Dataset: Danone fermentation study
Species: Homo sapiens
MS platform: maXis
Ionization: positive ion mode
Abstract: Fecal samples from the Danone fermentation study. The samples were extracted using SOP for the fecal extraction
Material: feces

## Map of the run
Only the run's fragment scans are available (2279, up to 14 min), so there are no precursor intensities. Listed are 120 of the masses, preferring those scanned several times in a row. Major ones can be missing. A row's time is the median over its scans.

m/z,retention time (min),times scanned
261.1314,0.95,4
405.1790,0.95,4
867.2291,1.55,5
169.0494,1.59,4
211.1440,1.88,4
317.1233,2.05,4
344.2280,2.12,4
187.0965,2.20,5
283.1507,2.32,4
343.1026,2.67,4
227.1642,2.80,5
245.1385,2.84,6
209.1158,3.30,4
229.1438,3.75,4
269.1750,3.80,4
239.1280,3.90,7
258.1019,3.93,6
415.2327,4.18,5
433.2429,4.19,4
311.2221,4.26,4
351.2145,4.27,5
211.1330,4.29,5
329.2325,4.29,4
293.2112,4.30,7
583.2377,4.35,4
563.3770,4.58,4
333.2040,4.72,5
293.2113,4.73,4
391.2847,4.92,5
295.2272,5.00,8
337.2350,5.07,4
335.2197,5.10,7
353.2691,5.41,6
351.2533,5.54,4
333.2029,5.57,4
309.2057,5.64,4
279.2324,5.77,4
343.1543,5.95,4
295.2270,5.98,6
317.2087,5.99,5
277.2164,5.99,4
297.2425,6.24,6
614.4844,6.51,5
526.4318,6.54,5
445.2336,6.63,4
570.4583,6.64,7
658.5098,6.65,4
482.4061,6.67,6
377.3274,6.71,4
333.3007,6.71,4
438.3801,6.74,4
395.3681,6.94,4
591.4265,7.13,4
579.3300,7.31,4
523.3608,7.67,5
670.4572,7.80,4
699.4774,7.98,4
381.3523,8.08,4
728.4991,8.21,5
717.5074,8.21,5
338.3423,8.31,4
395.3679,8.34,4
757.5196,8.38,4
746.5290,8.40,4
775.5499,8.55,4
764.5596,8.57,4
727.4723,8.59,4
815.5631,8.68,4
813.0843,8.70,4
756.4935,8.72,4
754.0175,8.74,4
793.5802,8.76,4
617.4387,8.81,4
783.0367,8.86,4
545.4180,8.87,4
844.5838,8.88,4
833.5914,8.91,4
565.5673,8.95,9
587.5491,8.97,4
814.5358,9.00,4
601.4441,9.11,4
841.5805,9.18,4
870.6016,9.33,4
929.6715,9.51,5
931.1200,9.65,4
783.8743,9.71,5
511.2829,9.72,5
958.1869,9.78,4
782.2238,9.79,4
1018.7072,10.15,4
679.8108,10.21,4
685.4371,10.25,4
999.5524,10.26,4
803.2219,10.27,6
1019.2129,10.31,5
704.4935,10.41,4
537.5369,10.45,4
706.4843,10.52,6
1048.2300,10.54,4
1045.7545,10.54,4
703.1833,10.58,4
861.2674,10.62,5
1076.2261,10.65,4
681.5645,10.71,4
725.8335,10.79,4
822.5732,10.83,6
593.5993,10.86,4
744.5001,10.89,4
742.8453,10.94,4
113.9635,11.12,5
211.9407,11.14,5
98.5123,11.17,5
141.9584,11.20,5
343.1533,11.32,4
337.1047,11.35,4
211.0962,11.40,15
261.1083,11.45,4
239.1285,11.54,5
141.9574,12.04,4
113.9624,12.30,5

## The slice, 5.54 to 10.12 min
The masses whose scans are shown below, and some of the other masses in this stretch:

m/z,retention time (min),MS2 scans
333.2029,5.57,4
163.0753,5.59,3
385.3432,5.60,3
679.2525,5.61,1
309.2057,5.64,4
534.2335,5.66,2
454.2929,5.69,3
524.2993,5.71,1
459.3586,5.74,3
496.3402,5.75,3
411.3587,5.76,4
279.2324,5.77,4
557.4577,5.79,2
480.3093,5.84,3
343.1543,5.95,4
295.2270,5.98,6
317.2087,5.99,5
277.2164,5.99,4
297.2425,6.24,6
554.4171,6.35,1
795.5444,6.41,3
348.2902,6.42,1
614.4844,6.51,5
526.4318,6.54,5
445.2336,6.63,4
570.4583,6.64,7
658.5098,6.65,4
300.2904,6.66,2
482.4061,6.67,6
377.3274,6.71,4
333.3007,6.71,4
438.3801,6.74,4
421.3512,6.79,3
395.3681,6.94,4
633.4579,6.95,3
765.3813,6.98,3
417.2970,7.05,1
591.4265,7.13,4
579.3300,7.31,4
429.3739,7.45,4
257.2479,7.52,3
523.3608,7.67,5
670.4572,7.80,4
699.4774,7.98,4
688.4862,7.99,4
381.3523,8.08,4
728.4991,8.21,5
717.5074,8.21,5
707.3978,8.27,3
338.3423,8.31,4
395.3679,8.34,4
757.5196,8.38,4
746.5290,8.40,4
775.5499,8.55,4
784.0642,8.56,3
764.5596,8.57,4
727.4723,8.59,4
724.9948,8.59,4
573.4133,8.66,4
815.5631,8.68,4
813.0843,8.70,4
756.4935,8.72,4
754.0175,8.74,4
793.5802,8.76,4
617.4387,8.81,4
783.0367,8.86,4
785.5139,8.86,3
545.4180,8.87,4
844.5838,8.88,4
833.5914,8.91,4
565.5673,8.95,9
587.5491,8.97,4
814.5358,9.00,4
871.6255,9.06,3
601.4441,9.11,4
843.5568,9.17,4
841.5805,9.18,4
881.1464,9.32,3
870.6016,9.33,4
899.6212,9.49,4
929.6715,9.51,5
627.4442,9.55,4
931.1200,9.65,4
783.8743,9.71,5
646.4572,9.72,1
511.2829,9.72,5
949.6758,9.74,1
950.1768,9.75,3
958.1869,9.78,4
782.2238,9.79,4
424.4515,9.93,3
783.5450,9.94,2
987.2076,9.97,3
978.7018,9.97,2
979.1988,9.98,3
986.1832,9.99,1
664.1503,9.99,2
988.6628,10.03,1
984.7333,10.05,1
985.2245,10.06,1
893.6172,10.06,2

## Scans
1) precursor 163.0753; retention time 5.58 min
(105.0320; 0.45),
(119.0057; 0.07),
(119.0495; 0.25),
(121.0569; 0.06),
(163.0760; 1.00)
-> C10H11O2+; most likely C10H10O2 as [M+H]+. No structure assigned.

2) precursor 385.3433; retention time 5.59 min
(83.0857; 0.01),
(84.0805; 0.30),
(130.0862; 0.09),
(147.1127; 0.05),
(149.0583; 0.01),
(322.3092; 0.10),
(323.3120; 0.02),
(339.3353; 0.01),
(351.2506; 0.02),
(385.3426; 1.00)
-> C22H45N2O3+; most likely C22H44N2O3 as [M+H]+. No structure assigned. Class: Carboxylic acids and derivatives.
Annotated peaks:
- 83.0857 C6H11+
- 84.0805 C5H10N+
- 130.0862 C6H12NO2+
- 147.1127 C6H15N2O2+
- 322.3092 C21H40NO+ loss of CH5NO2
- 339.3353 C21H43N2O+ loss of CH2O2
- 385.3426 C22H45N2O3+ (precursor)
Ranked candidates for C22H44N2O3 [M+H]+:
- 0.18 2-amino-6-(hexadecanoylamino)hexanoic acid, CCCCCCCCCCCCCCCC(=O)NCCCCC(N)C(=O)O
- 0.12 Lys-C16:0, CCCCCCCCCCCCCCCC(=O)NC(CCCCN)C(=O)O
- 0.70 other

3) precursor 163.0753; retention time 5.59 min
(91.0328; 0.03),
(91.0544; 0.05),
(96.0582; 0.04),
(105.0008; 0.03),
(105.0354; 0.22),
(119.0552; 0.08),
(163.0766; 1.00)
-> Ion formula probably C10H11O2+.

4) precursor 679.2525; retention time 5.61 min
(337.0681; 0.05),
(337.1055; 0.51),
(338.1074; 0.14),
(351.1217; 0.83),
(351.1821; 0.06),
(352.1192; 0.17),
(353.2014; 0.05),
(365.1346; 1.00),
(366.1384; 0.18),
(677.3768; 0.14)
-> C38H40NaO10+; most likely C19H20O5 as [2M+Na]+. No structure assigned. Class: Benzene and substituted derivatives. Another ion of the same compound would help confirm this.
Annotated peaks:
- 337.0681 C17H14NaO6+
- 365.1346 C20H22NaO5+

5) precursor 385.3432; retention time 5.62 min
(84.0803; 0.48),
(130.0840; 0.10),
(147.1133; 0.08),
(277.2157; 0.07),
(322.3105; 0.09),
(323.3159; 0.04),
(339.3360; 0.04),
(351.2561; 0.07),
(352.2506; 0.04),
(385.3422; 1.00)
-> Tentatively Lys-C16:0, CCCCCCCCCCCCCCCC(=O)NC(CCCCN)C(=O)O or a related isomer (C22H44N2O3, [M+H]+). Class: Carboxylic acids and derivatives.
Annotated peaks:
- 84.0803 C5H10N+
- 147.1133 C6H15N2O2+
- 322.3105 C21H40NO+ loss of CH5NO2
- 339.3360 C21H43N2O+ loss of CH2O2
- 385.3422 C22H45N2O3+ (precursor)
Ranked candidates for C22H44N2O3 [M+H]+:
- 0.22 Lys-C16:0, CCCCCCCCCCCCCCCC(=O)NC(CCCCN)C(=O)O
- 0.05 2-amino-6-(hexadecanoylamino)hexanoic acid, CCCCCCCCCCCCCCCC(=O)NCCCCC(N)C(=O)O
- 0.73 other

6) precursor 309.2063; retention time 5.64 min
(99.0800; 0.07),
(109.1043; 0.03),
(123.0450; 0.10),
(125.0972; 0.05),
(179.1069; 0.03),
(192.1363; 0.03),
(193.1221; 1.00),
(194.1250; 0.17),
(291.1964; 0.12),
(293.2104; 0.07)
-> Probably FA 18:4;O2, C18H28O4, as [M+H]+. A better scan would help confirm this.
Annotated peaks:
- 99.0800 C6H11O+
- 193.1221 C12H17O2+
- 291.1964 C18H27O3+ loss of H2O

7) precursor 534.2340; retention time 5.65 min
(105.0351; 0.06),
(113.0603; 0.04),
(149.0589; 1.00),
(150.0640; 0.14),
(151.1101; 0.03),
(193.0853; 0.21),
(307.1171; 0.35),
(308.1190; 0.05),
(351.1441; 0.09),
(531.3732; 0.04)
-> C27H36NO10+; most likely C27H32O10 as [M+NH4]+. No structure assigned. Class: Benzene and substituted derivatives.
Annotated peaks:
- 149.0589 C9H9O2+
- 193.0853 C11H13O3+
- 307.1171 C16H19O6+
- 351.1441 C18H23O7+
Ranked candidates for C27H32O10 [M+NH4]+:
- 0.20 O=C(CCCC(=O)OCCOCCOC(=O)c1ccccc1)OCCOCCOC(=O)c1ccccc1 (in silico)
- 0.80 other

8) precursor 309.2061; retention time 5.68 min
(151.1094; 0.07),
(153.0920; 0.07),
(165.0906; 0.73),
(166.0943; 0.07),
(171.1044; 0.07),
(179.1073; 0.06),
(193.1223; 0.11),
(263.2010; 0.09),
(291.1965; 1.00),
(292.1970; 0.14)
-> C18H29O4+; most likely C18H28O4 as [M+H]+. No structure assigned.
Annotated peaks:
- 153.0920 C9H13O2+
- 165.0906 C10H13O2+
- 179.1073 C11H15O2+
- 193.1223 C12H17O2+
- 263.2010 C17H27O2+ loss of CH2O2
- 291.1965 C18H27O3+ loss of H2O
Ranked candidates for C18H28O4 [M+H]+:
- 0.13 CCCc1oc(C(=O)CCCCCCCC(=O)O)c(C)c1C (in silico)
- 0.87 other

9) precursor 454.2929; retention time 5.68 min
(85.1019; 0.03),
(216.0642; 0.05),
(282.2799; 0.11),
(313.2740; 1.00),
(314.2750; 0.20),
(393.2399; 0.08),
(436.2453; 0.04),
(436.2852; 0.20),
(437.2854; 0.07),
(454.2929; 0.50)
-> LPE 16:0, C21H44NO7P, [M+H]+; lysophosphatidylethanolamine by its class-specific fragments.
Annotated peaks:
- 216.0642 C5H15NO6P+
- 282.2799 C18H36NO+
- 313.2740 C19H37O3+
- 393.2399 C19H38O6P+ loss of C2H7NO
- 454.2929 C21H45NO7P+ (precursor)

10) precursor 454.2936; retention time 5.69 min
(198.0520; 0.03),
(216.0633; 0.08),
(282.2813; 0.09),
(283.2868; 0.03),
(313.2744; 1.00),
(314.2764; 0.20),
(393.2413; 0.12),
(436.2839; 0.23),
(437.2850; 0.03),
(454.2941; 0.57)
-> [M+H]+ of LPE 16:0, C21H44NO7P (rule-based lipid annotation).
Annotated peaks:
- 216.0633 C5H15NO6P+
- 313.2744 C19H37O3+
- 393.2413 C19H38O6P+ loss of C2H7NO
- 436.2839 C21H43NO6P+ loss of H2O
- 454.2941 C21H45NO7P+ (precursor)

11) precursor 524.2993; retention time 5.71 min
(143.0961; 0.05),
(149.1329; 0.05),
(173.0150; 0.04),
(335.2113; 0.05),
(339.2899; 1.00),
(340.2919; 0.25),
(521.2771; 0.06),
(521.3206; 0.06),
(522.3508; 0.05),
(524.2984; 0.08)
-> Ion formula C24H47NO9P+; adduct and structure open. Class: Glycerophospholipids.
Annotated peaks:
- 149.1329 C11H17+
- 339.2899 C21H39O3+
- 524.2984 C24H47NO9P+ (precursor)

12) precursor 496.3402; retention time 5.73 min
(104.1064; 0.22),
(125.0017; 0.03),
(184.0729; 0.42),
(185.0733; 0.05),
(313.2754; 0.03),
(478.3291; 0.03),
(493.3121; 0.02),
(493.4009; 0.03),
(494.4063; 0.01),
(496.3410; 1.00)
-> Fragments are those of a lysophosphatidylcholine. Mass fits LPC 16:0, C24H50NO7P, as [M+H]+.
Annotated peaks:
- 104.1064 C5H14NO+
- 184.0729 C5H15NO4P+
- 478.3291 C24H49NO6P+ loss of H2O
- 496.3410 C24H51NO7P+ (precursor)

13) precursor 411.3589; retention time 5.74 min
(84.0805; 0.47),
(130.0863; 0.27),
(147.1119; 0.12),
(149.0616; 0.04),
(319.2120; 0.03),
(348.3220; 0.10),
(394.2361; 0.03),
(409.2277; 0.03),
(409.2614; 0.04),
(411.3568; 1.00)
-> C24H47N2O3+; most likely C24H46N2O3 as [M+H]+. No structure assigned. Class: Carboxylic acids and derivatives.
Annotated peaks:
- 84.0805 C5H10N+
- 130.0863 C6H12NO2+
- 147.1119 C6H15N2O2+
- 411.3568 C24H47N2O3+ (precursor)

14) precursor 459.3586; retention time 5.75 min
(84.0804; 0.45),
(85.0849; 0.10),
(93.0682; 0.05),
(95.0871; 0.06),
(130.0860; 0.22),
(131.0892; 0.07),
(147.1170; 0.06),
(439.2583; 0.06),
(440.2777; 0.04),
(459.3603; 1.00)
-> C28H47N2O3+; most likely C28H46N2O3 as [M+H]+. No structure assigned.
Annotated peaks:
- 84.0804 C5H10N+
- 130.0860 C6H12NO2+
- 147.1170 C11H15+
- 459.3603 C28H47N2O3+ (precursor)

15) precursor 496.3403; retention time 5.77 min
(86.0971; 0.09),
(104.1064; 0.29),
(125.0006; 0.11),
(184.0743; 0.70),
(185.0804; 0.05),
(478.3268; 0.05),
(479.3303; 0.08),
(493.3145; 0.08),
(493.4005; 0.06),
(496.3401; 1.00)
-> Fragments are those of a lysophosphatidylcholine. Mass fits LPC 16:0, C24H50NO7P, as [M+H]+.
Annotated peaks:
- 86.0971 C5H12N+
- 104.1064 C5H14NO+
- 125.0006 C2H6O4P+
- 478.3268 C24H49NO6P+ loss of H2O
- 496.3401 C24H51NO7P+ (precursor)

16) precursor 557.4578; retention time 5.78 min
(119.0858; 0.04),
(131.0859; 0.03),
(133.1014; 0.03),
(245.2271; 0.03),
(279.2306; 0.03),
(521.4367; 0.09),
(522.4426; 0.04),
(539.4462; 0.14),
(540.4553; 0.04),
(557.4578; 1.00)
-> Ion formula probably C36H61O4+.
Annotated peaks:
- 119.0858 C9H11+
- 131.0859 C10H11+
- 133.1014 C10H13+
- 245.2271 C18H29+
- 279.2306 C18H31O2+
- 521.4367 C36H57O2+ loss of 2 H2O
- 539.4462 C36H59O3+ loss of H2O
- 540.4553 C36H60O3+•
- 557.4578 C36H61O4+ (precursor)

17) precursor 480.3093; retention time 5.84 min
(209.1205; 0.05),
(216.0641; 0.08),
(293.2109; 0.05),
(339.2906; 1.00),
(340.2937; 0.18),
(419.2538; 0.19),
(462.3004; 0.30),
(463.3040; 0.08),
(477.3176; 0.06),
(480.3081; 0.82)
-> Fragments are those of a lysophosphatidylethanolamine. Mass fits LPE 18:1, C23H46NO7P, as [M+H]+.
Annotated peaks:
- 216.0641 C5H15NO6P+
- 339.2906 C21H39O3+
- 419.2538 C21H40O6P+ loss of C2H7NO
- 480.3081 C23H47NO7P+ (precursor)

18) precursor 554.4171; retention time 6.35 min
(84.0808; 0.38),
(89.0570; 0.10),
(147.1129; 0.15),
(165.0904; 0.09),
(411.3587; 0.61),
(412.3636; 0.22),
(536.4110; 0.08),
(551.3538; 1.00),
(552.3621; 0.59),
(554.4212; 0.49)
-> By mass alone: 147.1129 C6H15N2O2+, 84.0808 C5H10N+. Possible markers: 84.0808 (lysine or pipecolate immonium). Formula: undetermined. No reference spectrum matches.

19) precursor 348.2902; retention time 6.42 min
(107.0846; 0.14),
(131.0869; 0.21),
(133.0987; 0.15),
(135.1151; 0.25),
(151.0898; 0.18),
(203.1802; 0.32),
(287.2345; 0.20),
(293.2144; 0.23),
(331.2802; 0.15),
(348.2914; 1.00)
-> Ion formula C22H38NO2+; adduct and structure open.

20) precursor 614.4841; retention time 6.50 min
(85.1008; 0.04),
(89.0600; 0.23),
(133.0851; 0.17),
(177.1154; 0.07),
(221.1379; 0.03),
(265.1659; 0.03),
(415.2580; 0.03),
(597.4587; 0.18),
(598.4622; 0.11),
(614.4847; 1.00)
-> Ion formula C31H68NO10+; adduct and structure open. Class: Organooxygen compounds.
Annotated peaks:
- 85.1008 C6H13+
- 89.0600 C4H9O2+
- 133.0851 C6H13O3+
- 177.1154 C11H15NO+•
- 221.1379 C10H21O5+
- 265.1659 C15H23NO3+•
- 597.4587 C31H65O10+ loss of NH3
- 614.4847 C31H68NO10+ (precursor)

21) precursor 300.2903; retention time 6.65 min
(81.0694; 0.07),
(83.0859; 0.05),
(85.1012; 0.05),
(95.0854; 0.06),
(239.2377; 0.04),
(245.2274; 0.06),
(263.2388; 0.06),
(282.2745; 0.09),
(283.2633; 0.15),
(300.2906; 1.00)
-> Ion formula C18H38NO2+; adduct and structure open.
Annotated peaks:
- 81.0694 C6H9+
- 83.0859 C6H11+
- 85.1012 C6H13+
- 95.0854 C7H11+
- 239.2377 C16H31O+ loss of C2H7NO
- 283.2633 C18H35O2+ loss of NH3
- 300.2906 C18H38NO2+ (precursor)

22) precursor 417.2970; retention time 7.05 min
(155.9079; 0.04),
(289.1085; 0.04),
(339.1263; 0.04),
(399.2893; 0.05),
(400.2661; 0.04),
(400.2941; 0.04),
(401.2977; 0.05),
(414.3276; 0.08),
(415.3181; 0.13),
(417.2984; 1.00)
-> Formula: undetermined. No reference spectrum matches.

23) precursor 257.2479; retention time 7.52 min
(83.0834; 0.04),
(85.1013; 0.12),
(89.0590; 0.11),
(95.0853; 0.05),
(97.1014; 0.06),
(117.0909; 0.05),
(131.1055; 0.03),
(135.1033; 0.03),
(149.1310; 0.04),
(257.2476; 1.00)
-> Ion formula C16H33O2+; adduct and structure open. Class: Fatty Acyls.
Annotated peaks:
- 85.1013 C6H13+
- 95.0853 C7H11+
- 97.1014 C7H13+
- 117.0909 C6H13O2+
- 257.2476 C16H33O2+ (precursor)
Ranked candidates for C16H32O2 [M+H]+:
- 0.11 Methyl pentadecanoate, CCCCCCCCCCCCCCC(=O)OC
- 0.05 Palmitic acid, CCCCCCCCCCCCCCCC(=O)O
- 0.84 other

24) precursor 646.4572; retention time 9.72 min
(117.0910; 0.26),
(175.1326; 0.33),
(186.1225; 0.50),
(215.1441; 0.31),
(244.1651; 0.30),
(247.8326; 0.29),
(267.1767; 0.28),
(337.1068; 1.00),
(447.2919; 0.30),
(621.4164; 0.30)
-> By mass alone: 117.0910 C6H13O2+. Formula: undetermined. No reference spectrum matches.

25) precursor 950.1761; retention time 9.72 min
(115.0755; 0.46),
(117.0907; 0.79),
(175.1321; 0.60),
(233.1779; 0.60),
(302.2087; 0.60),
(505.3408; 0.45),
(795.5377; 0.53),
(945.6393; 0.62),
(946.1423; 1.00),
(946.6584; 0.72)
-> By mass alone: 115.0755 C6H11O2+. Formula: undetermined. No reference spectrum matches.

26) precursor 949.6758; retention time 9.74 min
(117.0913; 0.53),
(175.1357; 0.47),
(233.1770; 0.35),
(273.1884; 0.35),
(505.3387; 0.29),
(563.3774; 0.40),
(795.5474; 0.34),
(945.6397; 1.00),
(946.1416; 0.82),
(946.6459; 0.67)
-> By mass alone: 117.0913 C6H13O2+. Formula: undetermined. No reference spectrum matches.

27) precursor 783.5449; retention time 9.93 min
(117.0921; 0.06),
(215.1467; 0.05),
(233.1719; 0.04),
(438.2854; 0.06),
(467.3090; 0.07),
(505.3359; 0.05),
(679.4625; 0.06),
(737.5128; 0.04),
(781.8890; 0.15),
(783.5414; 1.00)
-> Formula: undetermined. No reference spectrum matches.

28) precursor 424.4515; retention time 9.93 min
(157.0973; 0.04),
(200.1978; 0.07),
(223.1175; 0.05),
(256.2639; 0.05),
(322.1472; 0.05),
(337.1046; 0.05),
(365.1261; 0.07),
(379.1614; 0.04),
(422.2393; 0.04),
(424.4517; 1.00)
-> Ion formula probably C28H58NO+. A better scan would help confirm this.

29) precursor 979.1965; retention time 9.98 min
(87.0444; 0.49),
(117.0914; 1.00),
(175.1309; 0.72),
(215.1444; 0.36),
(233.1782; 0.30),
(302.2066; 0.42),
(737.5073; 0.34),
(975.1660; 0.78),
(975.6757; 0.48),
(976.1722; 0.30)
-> By mass alone: 117.0914 C6H13O2+, 87.0444 C4H7O2+. Formula: undetermined. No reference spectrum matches.

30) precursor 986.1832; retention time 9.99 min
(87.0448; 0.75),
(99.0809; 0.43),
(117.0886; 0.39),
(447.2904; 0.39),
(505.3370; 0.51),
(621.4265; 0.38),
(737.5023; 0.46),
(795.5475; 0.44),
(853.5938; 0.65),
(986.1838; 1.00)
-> By mass alone: 99.0809 C6H11O+, 87.0448 C4H7O2+. Formula: undetermined. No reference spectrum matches.

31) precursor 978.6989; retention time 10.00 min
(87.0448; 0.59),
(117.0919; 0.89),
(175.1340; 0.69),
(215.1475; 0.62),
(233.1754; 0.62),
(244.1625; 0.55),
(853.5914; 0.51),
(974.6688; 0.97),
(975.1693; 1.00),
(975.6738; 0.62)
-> By mass alone: 87.0448 C4H7O2+. Formula: undetermined. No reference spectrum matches.

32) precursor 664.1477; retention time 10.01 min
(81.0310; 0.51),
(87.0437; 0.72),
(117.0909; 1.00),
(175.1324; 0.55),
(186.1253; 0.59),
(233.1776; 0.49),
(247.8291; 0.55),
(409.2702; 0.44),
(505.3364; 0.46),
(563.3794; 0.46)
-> By mass alone: 117.0909 C6H13O2+, 87.0437 C4H7O2+. Formula: undetermined. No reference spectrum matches.

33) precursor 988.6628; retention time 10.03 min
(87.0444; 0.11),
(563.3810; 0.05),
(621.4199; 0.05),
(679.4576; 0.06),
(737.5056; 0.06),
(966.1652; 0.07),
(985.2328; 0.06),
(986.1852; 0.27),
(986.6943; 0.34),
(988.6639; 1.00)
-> By mass alone: 87.0444 C4H7O2+. Formula: undetermined. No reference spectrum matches.

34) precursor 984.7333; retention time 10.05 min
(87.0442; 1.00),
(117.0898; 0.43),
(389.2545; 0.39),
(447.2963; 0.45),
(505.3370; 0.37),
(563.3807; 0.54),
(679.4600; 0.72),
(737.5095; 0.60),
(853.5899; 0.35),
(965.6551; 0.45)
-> By mass alone: 87.0442 C4H7O2+. Formula: undetermined. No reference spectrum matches.

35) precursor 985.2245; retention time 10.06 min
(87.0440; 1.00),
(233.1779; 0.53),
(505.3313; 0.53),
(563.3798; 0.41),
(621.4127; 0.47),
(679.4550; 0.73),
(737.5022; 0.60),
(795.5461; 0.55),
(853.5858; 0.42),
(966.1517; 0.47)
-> By mass alone: 87.0440 C4H7O2+. Formula: undetermined. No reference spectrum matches.

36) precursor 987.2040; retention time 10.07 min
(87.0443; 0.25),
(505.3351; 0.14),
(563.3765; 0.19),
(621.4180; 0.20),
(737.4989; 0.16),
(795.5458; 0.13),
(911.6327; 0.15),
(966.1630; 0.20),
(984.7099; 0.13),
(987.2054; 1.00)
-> By mass alone: 87.0443 C4H7O2+. Formula: undetermined. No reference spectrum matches.

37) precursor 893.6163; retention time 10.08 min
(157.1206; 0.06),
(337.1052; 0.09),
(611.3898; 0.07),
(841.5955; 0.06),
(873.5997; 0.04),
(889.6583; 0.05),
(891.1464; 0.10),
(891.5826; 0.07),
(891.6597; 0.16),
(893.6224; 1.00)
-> Formula: undetermined. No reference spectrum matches.

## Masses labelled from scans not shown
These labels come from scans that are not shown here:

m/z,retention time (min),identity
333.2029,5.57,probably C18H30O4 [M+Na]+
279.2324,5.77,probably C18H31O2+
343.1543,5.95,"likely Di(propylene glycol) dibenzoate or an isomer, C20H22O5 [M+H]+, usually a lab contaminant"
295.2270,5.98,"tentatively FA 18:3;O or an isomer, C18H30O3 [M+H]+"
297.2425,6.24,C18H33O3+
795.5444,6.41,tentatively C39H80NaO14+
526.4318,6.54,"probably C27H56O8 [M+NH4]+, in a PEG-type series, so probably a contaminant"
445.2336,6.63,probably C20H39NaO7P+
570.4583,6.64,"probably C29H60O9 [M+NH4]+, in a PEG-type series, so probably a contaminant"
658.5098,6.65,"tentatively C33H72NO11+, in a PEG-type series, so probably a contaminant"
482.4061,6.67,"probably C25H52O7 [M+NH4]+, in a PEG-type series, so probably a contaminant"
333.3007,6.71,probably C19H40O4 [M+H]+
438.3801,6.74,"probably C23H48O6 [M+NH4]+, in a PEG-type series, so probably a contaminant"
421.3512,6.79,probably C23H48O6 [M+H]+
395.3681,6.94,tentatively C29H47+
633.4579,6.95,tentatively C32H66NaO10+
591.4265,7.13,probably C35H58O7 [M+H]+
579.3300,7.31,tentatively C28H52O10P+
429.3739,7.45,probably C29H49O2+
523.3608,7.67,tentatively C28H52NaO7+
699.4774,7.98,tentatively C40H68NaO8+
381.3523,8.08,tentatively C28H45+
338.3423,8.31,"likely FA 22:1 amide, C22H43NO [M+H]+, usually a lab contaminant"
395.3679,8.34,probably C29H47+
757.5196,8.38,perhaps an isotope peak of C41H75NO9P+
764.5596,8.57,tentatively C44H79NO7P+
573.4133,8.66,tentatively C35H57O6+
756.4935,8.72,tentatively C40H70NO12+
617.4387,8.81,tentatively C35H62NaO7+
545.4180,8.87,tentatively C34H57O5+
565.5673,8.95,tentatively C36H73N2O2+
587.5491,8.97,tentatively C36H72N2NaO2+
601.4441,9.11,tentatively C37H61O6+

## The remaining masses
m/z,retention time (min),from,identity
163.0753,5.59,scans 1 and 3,probably C10H10O2 [M+H]+
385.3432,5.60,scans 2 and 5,"tentatively Lys-C16:0 or an isomer, C22H44N2O3 [M+H]+"
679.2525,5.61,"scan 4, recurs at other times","probably C19H20O5 [2M+Na]+ (perhaps background, or a peak's tail)"
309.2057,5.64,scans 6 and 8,"likely FA 18:4;O2, C18H28O4 [M+H]+"
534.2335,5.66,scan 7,probably C27H32O10 [M+NH4]+
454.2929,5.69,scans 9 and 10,"LPE 16:0, C21H44NO7P [M+H]+"
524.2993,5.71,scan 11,C24H47NO9P+
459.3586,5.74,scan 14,probably C28H46N2O3 [M+H]+
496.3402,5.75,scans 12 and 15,"LPC 16:0, C24H50NO7P [M+H]+"
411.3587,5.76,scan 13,probably C24H46N2O3 [M+H]+
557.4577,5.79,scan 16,tentatively C36H61O4+
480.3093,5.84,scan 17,"LPE 18:1, C23H46NO7P [M+H]+"
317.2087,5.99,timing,probably [M+Na]+ of the molecule that gives 295.2270 (tentatively FA 18:3;O or an isomer)
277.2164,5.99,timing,probably [M+H-H2O]+ of the molecule that gives 295.2270 (tentatively FA 18:3;O or an isomer)
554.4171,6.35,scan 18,no label
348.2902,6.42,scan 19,probably C22H38NO2+
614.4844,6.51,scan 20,"C31H68NO10+, in a PEG-type series, so probably a contaminant"
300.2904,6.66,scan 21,C18H38NO2+
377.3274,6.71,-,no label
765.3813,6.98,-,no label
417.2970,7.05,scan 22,no label
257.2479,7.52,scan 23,C16H33O2+
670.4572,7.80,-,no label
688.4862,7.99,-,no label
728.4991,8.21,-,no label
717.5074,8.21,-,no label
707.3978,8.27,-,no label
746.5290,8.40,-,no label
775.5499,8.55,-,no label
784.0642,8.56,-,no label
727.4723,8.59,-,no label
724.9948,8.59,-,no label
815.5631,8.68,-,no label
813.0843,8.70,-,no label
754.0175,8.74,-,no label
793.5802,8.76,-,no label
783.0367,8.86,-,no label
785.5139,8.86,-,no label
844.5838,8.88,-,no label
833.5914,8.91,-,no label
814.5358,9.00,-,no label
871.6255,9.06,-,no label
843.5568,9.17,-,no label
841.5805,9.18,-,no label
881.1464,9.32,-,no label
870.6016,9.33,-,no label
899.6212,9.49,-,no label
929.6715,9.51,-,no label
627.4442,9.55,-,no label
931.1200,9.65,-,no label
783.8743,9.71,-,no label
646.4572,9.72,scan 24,no label
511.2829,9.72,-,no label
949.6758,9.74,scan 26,no label
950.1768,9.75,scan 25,no label
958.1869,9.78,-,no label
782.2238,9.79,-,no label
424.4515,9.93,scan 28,tentatively C28H58NO+
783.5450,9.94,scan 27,no label
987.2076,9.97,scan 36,no label
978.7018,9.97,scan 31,no label
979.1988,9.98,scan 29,no label
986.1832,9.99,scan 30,no label
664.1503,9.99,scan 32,no label
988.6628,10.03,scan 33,no label
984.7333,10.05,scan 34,no label
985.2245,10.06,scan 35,no label
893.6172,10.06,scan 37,no label

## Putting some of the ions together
- At 5.98 min, 3 masses probably come from one molecule, tentatively FA 18:3;O or an isomer (C18H30O3): 295.2270 [M+H]+, 317.2087 [M+Na]+ and 277.2164 [M+H-H2O]+.